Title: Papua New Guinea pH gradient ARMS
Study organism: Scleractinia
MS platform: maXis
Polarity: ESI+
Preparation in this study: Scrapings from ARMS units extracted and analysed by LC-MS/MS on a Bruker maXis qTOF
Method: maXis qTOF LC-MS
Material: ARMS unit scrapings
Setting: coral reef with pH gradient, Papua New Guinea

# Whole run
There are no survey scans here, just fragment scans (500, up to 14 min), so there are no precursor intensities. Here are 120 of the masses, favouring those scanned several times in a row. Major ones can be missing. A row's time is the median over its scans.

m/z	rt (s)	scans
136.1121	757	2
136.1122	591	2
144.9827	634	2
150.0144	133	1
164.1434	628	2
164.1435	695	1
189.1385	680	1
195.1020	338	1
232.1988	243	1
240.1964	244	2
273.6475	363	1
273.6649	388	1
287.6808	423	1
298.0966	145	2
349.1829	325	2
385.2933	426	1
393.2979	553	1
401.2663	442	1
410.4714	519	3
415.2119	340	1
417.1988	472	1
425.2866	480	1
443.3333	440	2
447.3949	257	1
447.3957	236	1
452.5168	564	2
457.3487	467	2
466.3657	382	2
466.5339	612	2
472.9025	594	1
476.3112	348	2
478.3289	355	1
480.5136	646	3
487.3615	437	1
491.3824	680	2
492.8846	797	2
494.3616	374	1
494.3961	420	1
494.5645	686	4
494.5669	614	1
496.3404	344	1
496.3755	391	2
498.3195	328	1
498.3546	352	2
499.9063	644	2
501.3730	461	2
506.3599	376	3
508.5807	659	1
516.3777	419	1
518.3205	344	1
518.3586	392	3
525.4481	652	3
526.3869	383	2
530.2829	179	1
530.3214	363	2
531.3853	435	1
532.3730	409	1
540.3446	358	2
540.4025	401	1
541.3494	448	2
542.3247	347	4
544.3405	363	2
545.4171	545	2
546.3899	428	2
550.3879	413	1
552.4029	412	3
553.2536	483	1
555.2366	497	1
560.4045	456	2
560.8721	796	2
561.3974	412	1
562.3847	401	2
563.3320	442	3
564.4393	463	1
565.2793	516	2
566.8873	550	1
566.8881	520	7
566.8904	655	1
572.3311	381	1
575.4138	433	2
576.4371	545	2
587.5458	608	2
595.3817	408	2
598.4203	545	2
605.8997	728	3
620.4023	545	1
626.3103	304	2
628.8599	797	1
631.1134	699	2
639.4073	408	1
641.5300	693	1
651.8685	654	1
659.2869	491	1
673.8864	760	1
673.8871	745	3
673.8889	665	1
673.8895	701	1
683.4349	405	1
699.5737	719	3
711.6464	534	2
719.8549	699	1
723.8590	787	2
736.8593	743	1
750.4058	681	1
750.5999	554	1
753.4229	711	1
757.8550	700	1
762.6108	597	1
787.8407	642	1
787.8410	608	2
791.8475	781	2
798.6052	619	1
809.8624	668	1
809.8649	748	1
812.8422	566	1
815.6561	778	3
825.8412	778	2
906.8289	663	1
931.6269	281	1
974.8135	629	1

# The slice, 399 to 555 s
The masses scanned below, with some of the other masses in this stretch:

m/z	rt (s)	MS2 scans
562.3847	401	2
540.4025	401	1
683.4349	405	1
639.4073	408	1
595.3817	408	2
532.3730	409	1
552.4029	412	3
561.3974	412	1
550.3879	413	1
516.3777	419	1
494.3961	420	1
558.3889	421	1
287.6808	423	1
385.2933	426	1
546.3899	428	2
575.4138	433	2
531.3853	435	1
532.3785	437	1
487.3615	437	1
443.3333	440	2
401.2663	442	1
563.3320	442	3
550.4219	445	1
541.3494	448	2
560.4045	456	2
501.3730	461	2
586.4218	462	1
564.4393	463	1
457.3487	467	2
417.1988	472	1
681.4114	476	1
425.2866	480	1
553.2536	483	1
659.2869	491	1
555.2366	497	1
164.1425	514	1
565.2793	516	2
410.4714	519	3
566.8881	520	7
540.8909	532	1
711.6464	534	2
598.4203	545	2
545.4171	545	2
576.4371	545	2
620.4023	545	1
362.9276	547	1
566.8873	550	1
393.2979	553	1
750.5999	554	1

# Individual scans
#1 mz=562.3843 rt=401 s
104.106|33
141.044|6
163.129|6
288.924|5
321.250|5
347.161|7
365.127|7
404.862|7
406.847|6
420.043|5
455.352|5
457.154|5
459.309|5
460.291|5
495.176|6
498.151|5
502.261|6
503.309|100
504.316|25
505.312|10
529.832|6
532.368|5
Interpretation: Ion C27H58NNaO7P+, likely [M+Na]+ of C27H58NO7P; structure open. Class: Glycerophospholipids. Another ion of the same compound would help confirm this.
Annotated peaks:
  104.106: C5H14NO+
  347.161: C14H29NaO6P+
  455.352: C23H52O6P+ (loss of C4H6NNaO)
  503.309: C24H49NaO7P+ (loss of C3H9N)
  532.368: C26H56NNaO6P+ (loss of CH2O)

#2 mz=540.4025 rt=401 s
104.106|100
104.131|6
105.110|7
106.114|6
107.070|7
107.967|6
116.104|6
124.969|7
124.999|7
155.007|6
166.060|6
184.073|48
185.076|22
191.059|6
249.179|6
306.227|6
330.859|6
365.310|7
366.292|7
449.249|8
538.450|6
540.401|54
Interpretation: Elutes with scan 1, and together they fit one molecule, C27H58NO7P, as [M+Na]+ there and [M+H]+ here. The ion is then C27H59NO7P+.
Annotated peaks:
  104.106: C5H14NO+
  107.070: C4H11O3+
  124.999: C2H6O4P+
  184.073: C5H15NO4P+
  540.401: C27H59NO7P+ precursor
Candidates for C27H58NO7P [M+H]+, with the chance of each:
  0.09 CCCCCCCCCCCCCCCCC(COCC(O)COP(=O)([O-])OCC[N+](C)(C)C)OC (in silico)
  0.03 CCCCCCCCCCCCCCCCCC(O)COCC(O)COP(=O)([O-])OCC[N+](C)(C)C (in silico)
  0.88 not listed

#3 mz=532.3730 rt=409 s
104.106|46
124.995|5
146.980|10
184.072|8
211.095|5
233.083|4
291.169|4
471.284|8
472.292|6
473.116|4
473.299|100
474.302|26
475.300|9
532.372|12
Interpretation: Likely the lipid LPC O-18:0 (C26H56NO6P, [M+Na]+).
Annotated peaks:
  104.106: C5H14NO+
  146.980: C2H5NaO4P+
  473.299: C23H47NaO6P+ (loss of C3H9N)
  532.372: C26H56NNaO6P+ precursor

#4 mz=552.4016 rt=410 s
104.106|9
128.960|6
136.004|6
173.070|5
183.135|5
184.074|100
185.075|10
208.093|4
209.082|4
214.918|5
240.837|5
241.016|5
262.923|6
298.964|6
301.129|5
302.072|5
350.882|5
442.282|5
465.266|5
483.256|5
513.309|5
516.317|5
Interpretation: Tentatively the lipid PC O-20:0 (C28H58NO7P, [M+H]+).
Annotated peaks:
  104.106: C5H14NO+
  209.082: C11H13O4+

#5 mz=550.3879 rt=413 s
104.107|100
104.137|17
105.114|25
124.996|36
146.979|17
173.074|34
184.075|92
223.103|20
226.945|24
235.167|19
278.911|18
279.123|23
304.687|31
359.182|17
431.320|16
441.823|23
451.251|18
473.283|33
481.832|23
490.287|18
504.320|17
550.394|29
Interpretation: Tentative composition C28H57NO7P+.

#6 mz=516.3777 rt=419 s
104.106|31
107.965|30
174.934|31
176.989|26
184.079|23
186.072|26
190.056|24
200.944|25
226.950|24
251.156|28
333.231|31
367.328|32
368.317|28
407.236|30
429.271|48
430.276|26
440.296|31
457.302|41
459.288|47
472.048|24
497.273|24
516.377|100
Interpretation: Tentative composition C26H56NNaO5P+. Another ion of the same compound would help confirm this. Much of the strong signal is not assigned to this ion.

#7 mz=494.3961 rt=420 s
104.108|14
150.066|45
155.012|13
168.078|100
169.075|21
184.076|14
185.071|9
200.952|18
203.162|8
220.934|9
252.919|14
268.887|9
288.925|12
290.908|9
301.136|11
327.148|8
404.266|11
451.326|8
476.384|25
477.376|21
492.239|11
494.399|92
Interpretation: Tentative composition C26H57NO5P+. A better scan would help confirm this.
Annotated peaks:
  104.108: C5H14NO+
  168.078: C5H15NO3P+
  476.384: C26H55NO4P+ (loss of H2O)
  494.399: C26H57NO5P+ precursor

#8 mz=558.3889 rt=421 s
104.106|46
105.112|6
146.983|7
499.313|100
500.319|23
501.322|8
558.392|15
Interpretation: Ion C28H58NNaO6P+, likely [M+Na]+ of C28H58NO6P; structure open.
Annotated peaks:
  104.106: C5H14NO+
  499.313: C25H49NaO6P+ (loss of C3H9N)
  558.392: C28H58NNaO6P+ precursor

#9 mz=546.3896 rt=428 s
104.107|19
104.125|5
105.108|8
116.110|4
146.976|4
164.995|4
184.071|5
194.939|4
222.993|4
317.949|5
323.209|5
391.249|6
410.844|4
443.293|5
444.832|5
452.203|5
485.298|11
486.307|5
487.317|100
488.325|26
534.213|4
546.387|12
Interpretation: Ion C27H58NNaO6P+, likely [M+Na]+ of C27H58NO6P; structure open.
Annotated peaks:
  104.107: C5H14NO+
  487.317: C24H49NaO6P+ (loss of C3H9N)
  546.387: C27H58NNaO6P+ precursor
Candidates for C27H58NO6P [M+Na]+, with the chance of each:
  0.49 Edelfosine, CCCCCCCCCCCCCCCCCCOCC(COP(=O)([O-])OCC[N+](C)(C)C)OC
  0.03 PC(O-1:0/O-18:0), CCCCCCCCCCCCCCCCCCOC(COC)COP(=O)([O-])OCC[N+](C)(C)C
  0.48 not listed

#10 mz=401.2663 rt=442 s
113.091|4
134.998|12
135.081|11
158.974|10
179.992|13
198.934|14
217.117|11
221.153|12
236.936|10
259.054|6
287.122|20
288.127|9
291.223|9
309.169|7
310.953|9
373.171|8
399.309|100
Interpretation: Tentative composition C23H38NaO4+. Another ion of the same compound would help confirm this. Much of the strong signal is not assigned to this ion.

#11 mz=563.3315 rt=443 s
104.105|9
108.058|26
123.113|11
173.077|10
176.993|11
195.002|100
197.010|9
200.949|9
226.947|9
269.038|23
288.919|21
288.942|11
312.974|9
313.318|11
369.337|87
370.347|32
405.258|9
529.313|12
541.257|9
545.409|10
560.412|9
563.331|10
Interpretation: Tentative composition C26H53NaO9P+.
Annotated peaks:
  173.077: C6H14NaO4+
  195.002: C3H9NaO6P+
  369.337: C23H45O3+ (loss of C3H8NaO6P)
  563.331: C26H53NaO9P+ precursor

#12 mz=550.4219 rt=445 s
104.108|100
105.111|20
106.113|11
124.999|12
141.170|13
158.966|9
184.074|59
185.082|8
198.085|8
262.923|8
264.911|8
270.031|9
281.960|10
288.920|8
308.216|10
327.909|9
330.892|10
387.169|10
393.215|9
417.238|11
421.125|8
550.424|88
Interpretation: Likely the lipid LPC O-21:1 (C29H60NO6P, [M+H]+).

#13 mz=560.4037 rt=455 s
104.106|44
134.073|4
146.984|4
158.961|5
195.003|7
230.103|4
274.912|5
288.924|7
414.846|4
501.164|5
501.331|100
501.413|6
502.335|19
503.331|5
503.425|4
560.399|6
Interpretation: Likely the lipid LPC O-20:0 (C28H60NO6P, [M+Na]+).
Annotated peaks:
  104.106: C5H14NO+
  146.984: C4H4O4P+
  501.331: C25H51NaO6P+ (loss of C3H9N)
  560.399: C28H60NNaO6P+ precursor

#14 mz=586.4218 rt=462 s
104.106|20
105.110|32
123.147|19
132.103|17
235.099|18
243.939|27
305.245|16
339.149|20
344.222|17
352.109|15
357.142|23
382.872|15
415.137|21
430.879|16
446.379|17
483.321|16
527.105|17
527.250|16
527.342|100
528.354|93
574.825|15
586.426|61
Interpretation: Tentative composition C30H62NNaO6P+. Another ion of the same compound would help confirm this.

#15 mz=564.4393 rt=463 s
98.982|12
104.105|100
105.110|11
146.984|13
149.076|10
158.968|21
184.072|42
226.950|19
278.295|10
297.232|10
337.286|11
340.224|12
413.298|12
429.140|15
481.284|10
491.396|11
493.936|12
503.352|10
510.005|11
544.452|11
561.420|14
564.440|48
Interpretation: Tentative composition C30H63NO6P+.
Annotated peaks:
  98.982: H4O4P+
  104.105: C5H14NO+
  146.984: C4H4O4P+
  184.072: C5H15NO4P+
  337.286: C18H42O3P+
  340.224: C15H35NO5P+
  413.298: C20H46O6P+ (loss of C10H17N)
  564.440: C30H63NO6P+ precursor

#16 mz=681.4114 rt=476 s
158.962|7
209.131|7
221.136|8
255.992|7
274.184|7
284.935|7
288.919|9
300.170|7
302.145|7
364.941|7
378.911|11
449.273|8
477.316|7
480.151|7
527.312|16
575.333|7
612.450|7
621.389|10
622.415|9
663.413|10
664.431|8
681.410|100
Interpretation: Tentative composition C42H58NaO6+. Another ion of the same compound would help confirm this.

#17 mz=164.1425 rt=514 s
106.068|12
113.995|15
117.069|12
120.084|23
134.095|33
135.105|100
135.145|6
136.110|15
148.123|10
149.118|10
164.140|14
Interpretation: Ion C11H18N+, likely [M+H]+ of C11H17N; structure open.
Annotated peaks:
  134.095: C9H12N+ (loss of C2H6)
Candidates, with the chance of each:
  0.06 ethyl-dimethyl-(4-methylphenyl)azanium, CC[N+](C)(C)c1ccc(C)cc1 as [M]+
  0.06 N-ethyl-N,2,6-trimethylaniline, CCN(C)c1c(C)cccc1C as [M+H]+
  0.04 2-butan-2-yl-4,5-dimethylpyridine, CCC(C)c1cc(C)c(C)cn1 as [M+H]+
  0.84 not listed

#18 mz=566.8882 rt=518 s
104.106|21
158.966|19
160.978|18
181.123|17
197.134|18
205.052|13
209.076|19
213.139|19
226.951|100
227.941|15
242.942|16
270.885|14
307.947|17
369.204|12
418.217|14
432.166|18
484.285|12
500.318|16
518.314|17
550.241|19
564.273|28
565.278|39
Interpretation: Reads as salt cluster ion. A better scan would help confirm this.

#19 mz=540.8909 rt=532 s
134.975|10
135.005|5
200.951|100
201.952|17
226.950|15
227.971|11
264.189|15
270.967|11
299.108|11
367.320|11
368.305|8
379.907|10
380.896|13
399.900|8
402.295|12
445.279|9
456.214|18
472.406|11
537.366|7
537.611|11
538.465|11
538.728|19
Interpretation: Reads as inorganic or metal-containing ion. A better scan would help confirm this.

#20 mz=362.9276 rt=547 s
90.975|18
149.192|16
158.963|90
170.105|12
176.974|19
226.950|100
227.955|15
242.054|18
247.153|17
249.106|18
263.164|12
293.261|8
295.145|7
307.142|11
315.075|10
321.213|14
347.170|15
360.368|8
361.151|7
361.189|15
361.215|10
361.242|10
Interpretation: Reads as salt cluster ion. A better scan would help confirm this.

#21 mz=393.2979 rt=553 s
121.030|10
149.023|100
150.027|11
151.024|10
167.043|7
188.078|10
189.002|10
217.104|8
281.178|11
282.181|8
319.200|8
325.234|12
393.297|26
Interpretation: Composition C22H42NaO4+; not identified further. A better scan would help confirm this.

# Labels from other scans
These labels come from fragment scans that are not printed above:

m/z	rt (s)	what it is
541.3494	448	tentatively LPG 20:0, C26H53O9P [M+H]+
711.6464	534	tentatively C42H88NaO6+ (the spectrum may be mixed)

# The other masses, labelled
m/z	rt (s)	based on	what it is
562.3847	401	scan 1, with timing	probably [M+Na]+ of the molecule that gives 540.4025 (C27H58NO7P)
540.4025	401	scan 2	probably C27H58NO7P [M+H]+
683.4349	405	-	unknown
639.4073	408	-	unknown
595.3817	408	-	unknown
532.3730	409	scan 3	likely LPC O-18:0, C26H56NO6P [M+Na]+
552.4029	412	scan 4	tentatively PC O-20:0, C28H58NO7P [M+H]+
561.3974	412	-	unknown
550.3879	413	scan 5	tentatively C28H57NO7P+
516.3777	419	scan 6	tentatively C26H56NNaO5P+ (the spectrum may be mixed)
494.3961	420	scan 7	tentatively C26H57NO5P+
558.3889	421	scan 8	probably C28H58NO6P [M+Na]+
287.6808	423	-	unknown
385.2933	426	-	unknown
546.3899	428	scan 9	probably C27H58NO6P [M+Na]+
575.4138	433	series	probably a PEG-type polymer or detergent, one of a series with steps of C2H4O
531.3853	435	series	probably a PEG-type polymer or detergent, one of a series with steps of C2H4O
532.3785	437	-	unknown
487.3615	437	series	probably a PEG-type polymer or detergent, one of a series with steps of C2H4O
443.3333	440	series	probably a PEG-type polymer or detergent, one of a series with steps of C2H4O
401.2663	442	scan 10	tentatively C23H38NaO4+ (the spectrum may be mixed)
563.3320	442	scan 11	tentatively C26H53NaO9P+
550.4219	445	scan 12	likely LPC O-21:1, C29H60NO6P [M+H]+
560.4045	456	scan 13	likely LPC O-20:0, C28H60NO6P [M+Na]+
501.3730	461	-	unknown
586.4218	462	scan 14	tentatively C30H62NNaO6P+
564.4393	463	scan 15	tentatively C30H63NO6P+
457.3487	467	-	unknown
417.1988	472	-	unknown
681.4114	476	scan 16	tentatively C42H58NaO6+
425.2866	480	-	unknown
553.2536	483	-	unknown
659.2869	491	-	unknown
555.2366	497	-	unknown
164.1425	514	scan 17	probably C11H17N [M+H]+
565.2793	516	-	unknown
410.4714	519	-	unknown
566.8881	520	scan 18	probably a salt cluster ion
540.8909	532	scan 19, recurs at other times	probably an inorganic or metal-containing ion (perhaps background, or a peak's tail)
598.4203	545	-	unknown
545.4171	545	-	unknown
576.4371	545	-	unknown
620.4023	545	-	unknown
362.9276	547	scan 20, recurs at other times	probably a salt cluster ion (perhaps background, or a peak's tail)
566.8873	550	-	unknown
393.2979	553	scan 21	probably C22H42NaO4+
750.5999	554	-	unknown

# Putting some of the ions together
- At 401 s, 2 masses probably come from one molecule, C27H58NO7P: 540.4025 [M+H]+ and 562.3847 [M+Na]+.